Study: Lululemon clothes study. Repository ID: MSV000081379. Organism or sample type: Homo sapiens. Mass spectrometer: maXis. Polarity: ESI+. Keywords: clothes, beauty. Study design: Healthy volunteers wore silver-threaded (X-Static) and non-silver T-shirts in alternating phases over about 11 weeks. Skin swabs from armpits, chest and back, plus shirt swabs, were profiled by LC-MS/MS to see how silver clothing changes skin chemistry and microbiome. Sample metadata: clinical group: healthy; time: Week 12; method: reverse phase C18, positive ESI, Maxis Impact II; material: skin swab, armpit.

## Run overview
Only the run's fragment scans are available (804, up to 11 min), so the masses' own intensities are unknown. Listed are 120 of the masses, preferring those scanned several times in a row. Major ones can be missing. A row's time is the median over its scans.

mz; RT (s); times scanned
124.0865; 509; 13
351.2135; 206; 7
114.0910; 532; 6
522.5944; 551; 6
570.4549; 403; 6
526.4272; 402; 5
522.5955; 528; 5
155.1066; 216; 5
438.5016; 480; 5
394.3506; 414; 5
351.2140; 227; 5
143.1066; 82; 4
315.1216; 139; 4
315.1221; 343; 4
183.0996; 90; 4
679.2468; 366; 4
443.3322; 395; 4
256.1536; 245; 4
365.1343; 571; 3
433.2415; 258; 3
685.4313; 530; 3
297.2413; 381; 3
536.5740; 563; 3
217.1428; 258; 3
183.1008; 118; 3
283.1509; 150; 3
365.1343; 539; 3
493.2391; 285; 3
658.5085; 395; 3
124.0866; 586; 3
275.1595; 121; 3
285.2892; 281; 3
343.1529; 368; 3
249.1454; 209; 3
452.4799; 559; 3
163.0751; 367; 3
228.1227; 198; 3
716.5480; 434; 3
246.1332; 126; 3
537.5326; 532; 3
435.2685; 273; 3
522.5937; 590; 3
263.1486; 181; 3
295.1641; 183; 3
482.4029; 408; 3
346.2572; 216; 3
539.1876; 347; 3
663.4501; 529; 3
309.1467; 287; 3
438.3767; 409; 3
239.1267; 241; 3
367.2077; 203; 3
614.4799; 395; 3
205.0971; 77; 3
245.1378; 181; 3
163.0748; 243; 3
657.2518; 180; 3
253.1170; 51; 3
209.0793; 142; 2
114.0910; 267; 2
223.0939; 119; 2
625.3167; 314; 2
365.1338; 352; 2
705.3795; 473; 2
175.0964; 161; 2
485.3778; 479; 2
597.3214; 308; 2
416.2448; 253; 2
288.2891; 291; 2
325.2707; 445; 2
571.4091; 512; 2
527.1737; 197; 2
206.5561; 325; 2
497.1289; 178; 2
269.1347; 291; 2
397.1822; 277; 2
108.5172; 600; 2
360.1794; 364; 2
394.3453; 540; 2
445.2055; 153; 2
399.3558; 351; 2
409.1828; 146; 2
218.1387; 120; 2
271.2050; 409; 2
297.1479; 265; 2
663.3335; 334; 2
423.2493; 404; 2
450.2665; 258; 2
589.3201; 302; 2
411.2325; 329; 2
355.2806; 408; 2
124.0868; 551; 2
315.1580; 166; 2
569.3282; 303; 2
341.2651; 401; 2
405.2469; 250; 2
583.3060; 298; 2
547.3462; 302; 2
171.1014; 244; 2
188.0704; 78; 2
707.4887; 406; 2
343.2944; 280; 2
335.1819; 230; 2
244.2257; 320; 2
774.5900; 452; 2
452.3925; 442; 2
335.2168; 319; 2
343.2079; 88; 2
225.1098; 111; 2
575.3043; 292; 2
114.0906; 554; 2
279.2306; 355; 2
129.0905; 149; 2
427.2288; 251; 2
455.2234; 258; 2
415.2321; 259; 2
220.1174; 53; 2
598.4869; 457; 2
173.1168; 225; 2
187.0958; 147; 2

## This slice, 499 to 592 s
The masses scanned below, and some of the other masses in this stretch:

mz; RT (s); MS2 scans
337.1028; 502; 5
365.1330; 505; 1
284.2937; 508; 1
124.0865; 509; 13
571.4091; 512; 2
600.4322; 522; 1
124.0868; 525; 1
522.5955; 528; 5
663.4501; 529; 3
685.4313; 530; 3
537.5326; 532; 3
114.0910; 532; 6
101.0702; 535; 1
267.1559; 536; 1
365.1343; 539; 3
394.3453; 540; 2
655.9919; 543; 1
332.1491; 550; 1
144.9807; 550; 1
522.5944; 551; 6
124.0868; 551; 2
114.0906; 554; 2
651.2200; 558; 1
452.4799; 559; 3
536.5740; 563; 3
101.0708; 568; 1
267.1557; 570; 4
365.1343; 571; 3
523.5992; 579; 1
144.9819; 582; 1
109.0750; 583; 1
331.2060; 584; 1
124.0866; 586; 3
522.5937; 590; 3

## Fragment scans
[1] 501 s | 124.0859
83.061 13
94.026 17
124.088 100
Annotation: Ion formula C6H10N3+; adduct and structure open. A better scan would help confirm this.

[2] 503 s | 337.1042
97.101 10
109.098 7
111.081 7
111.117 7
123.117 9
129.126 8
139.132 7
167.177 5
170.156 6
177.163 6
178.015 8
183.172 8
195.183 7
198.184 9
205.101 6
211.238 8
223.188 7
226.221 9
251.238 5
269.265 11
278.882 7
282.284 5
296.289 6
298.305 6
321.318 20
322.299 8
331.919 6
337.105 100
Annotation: By mass alone: 111.117 C8H15+, 97.101 C7H13+.

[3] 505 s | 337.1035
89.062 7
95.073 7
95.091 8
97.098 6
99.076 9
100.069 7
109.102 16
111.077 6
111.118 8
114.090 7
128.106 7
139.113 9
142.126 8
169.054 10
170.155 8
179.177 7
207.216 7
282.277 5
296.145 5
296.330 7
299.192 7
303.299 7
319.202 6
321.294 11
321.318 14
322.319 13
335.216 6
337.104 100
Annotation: Tentative composition C18H18NaO5+. The call may need more than this one scan.

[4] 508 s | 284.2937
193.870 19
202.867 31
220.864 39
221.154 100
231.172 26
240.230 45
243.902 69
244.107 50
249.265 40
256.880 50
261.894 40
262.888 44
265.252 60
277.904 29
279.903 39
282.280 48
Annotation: Tentative composition C18H38NO+. A better scan would help confirm this. Much of the strong signal is not assigned to this ion.

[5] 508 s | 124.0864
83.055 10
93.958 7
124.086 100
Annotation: Ion formula C6H10N3+; adduct and structure open. A better scan would help confirm this.

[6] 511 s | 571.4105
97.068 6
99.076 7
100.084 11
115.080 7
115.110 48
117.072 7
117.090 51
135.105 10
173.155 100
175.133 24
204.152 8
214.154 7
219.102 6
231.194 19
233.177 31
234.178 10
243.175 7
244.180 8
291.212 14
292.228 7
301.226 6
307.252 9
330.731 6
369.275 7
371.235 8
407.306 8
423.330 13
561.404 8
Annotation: Formula candidates: C34H55N2O5+ 0.09.

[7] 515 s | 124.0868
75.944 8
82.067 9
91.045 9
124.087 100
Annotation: Tentative composition C6H10N3+.

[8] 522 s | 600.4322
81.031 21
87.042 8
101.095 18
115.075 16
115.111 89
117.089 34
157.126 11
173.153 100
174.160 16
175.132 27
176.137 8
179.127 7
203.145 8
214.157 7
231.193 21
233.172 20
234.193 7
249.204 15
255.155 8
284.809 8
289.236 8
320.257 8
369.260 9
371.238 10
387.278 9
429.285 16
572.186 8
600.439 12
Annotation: By mass alone: 174.160 C8H20N3O+, 87.042 C4H7O2+.

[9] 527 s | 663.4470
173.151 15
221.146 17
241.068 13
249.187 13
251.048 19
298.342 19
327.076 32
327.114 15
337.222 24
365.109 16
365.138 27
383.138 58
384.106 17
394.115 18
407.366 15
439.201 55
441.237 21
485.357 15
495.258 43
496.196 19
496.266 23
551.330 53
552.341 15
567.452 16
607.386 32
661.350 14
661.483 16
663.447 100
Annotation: C42H64O4P+; most likely C42H63O4P as [M+H]+. No structure assigned. A better scan would help confirm this.
Fragment ions: 663.447: precursor; 607.386: C38H56O4P+ (loss of C4H8); 567.452: C41H59O+ (loss of CH5O3P); 551.330: C34H48O4P+; 439.201: C26H32O4P+; 383.138: C22H24O4P+; 327.076: C18H16O4P+
Possible structures for C42H63O4P [M+H]+ (probability): Tris(2,4-di-tert-butylphenyl)phosphate, CC(C)(C)c1ccc(OP(=O)(Oc2ccc(C(C)(C)C)cc2C(C)(C)C)Oc2ccc(C(C)(C)C)cc2C(C)(C)C)c(C(C)(C)C)c1, p=0.29; CC(C)(C)c1cc(OP(=O)(Oc2ccc(C(C)(C)C)cc2C(C)(C)C)Oc2ccc(C(C)(C)C)cc2C(C)(C)C)cc(C(C)(C)C)c1, p=0.03; tris(2,6-ditert-butylphenyl) phosphate, CC(C)(C)c1cccc(C(C)(C)C)c1OP(=O)(Oc1c(C(C)(C)C)cccc1C(C)(C)C)Oc1c(C(C)(C)C)cccc1C(C)(C)C, p=0.03; other, p=0.65

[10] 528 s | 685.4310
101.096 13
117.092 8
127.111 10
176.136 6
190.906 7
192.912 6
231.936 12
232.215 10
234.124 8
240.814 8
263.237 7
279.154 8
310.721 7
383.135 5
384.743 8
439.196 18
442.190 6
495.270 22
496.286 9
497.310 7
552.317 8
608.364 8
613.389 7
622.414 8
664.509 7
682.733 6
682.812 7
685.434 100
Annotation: Appears at about the same time as scan 9, and the two masses fit one molecule, C42H63O4P, as [M+H]+ there and [M+Na]+ here. So this ion is probably C42H63NaO4P+.

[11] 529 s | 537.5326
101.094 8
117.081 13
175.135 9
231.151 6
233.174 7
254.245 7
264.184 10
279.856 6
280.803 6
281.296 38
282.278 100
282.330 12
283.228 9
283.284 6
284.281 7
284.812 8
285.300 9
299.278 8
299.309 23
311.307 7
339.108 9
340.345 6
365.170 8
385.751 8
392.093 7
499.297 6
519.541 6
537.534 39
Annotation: [M+H]+ of C34H68N2O2; a weak lead is N-[2-(hexadecanoylamino)ethyl]hexadecanamide, CCCCCCCCCCCCCCCC(=O)NCCNC(=O)CCCCCCCCCCCCCCC or something close to it. A better scan would help confirm this.
Fragment ions: 537.534: precursor; 311.307: C19H39N2O+; 299.309: C18H39N2O+; 282.278: C18H36NO+; 281.296: C18H37N2+; 254.245: C16H32NO+

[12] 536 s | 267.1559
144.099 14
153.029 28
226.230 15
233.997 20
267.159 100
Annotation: Tentative composition C15H23O4+. A better scan would help confirm this.

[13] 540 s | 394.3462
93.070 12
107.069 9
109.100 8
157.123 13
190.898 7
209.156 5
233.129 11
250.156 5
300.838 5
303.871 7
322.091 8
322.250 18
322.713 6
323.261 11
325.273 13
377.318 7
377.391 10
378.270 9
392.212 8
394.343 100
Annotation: Likely DODPA, CC(C)(C)CC(C)(C)c1ccc(Nc2ccc(C(C)(C)CC(C)(C)C)cc2)cc1 (C28H43N, [M+H]+).

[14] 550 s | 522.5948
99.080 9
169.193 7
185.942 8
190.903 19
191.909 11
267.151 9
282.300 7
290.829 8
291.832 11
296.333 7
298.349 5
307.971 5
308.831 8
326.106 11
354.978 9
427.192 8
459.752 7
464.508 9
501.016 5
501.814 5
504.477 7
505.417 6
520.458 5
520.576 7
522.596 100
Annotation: Tentative composition C36H76N+. A better scan would help confirm this.

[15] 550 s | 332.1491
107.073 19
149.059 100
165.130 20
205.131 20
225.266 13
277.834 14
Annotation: Tentative composition C18H22NO5+.
Fragment ions: 149.059: C9H9O2+

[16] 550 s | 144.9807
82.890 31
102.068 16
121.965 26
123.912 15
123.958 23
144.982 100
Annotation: Likely inorganic or metal-containing ion. A better scan would help confirm this.

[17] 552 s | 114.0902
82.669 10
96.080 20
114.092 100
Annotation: C6H12NO+; most likely C6H11NO as [M+H]+. No structure assigned. A better scan would help confirm this.
Fragment ions: 114.092: precursor; 96.080: C6H10N+ (loss of H2O)

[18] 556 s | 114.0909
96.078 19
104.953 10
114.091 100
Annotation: Ion formula C6H12NO+; adduct and structure open. A better scan would help confirm this.

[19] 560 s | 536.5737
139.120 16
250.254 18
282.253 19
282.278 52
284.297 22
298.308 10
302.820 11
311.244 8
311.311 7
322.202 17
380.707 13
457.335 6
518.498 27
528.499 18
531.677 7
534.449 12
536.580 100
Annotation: Tentative composition C36H74NO+. A better scan would help confirm this.

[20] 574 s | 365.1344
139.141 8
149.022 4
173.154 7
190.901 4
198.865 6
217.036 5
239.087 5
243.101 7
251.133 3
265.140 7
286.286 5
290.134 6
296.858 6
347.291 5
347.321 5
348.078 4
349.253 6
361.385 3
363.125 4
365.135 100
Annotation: Tentative composition C20H22NaO5+. This ion alone may not settle the call.

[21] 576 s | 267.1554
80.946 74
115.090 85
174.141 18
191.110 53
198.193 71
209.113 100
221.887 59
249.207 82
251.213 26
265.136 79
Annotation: Tentative composition C15H23O4+. A better scan would help confirm this.

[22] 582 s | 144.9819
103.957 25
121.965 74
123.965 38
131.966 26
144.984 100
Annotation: Likely inorganic or metal-containing ion.

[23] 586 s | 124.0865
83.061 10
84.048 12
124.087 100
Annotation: Ion formula C6H10N3+; adduct and structure open. A better scan would help confirm this.

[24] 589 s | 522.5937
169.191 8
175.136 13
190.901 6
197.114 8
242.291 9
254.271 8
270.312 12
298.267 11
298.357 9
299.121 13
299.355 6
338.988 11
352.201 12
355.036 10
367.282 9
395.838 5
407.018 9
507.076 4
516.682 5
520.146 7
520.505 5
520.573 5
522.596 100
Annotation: Tentative composition C36H76N+. A better scan would help confirm this.

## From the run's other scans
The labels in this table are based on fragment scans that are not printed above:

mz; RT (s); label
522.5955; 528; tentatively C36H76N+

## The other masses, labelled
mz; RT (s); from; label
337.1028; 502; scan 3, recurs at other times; tentatively C18H18NaO5+ (perhaps background, or a peak's tail)
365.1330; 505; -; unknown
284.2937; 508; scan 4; tentatively C18H38NO+ (the spectrum may be mixed)
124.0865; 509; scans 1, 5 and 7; probably C6H10N3+
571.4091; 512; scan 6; unknown
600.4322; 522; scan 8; unknown
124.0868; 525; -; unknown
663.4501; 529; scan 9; probably C42H63O4P [M+H]+
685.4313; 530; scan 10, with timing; probably [M+Na]+ of the molecule that gives 663.4501 (C42H63O4P)
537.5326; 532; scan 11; tentatively N-[2-(hexadecanoylamino)ethyl]hexadecanamide or an isomer, C34H68N2O2 [M+H]+, usually a lab contaminant
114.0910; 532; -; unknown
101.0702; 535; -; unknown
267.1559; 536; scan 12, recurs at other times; tentatively C15H23O4+ (perhaps background, or a peak's tail)
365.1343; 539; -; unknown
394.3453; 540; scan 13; likely DODPA, C28H43N [M+H]+, usually a lab contaminant
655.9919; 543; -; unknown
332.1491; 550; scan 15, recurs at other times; tentatively C18H22NO5+ (perhaps background, or a peak's tail)
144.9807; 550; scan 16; probably an inorganic or metal-containing ion
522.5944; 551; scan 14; tentatively C36H76N+
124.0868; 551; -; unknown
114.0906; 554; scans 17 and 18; probably C6H11NO [M+H]+
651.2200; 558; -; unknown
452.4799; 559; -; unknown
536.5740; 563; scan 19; tentatively C36H74NO+
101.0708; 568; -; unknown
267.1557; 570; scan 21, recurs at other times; tentatively C15H23O4+ (perhaps background, or a peak's tail)
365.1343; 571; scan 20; tentatively C20H22NaO5+
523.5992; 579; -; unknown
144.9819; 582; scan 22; probably an inorganic or metal-containing ion
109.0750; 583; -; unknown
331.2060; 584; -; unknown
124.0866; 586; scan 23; probably C6H10N3+
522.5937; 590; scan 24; tentatively C36H76N+

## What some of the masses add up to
- At 529 s, 2 masses probably come from one molecule, C42H63O4P: 663.4501 [M+H]+ and 685.4313 [M+Na]+.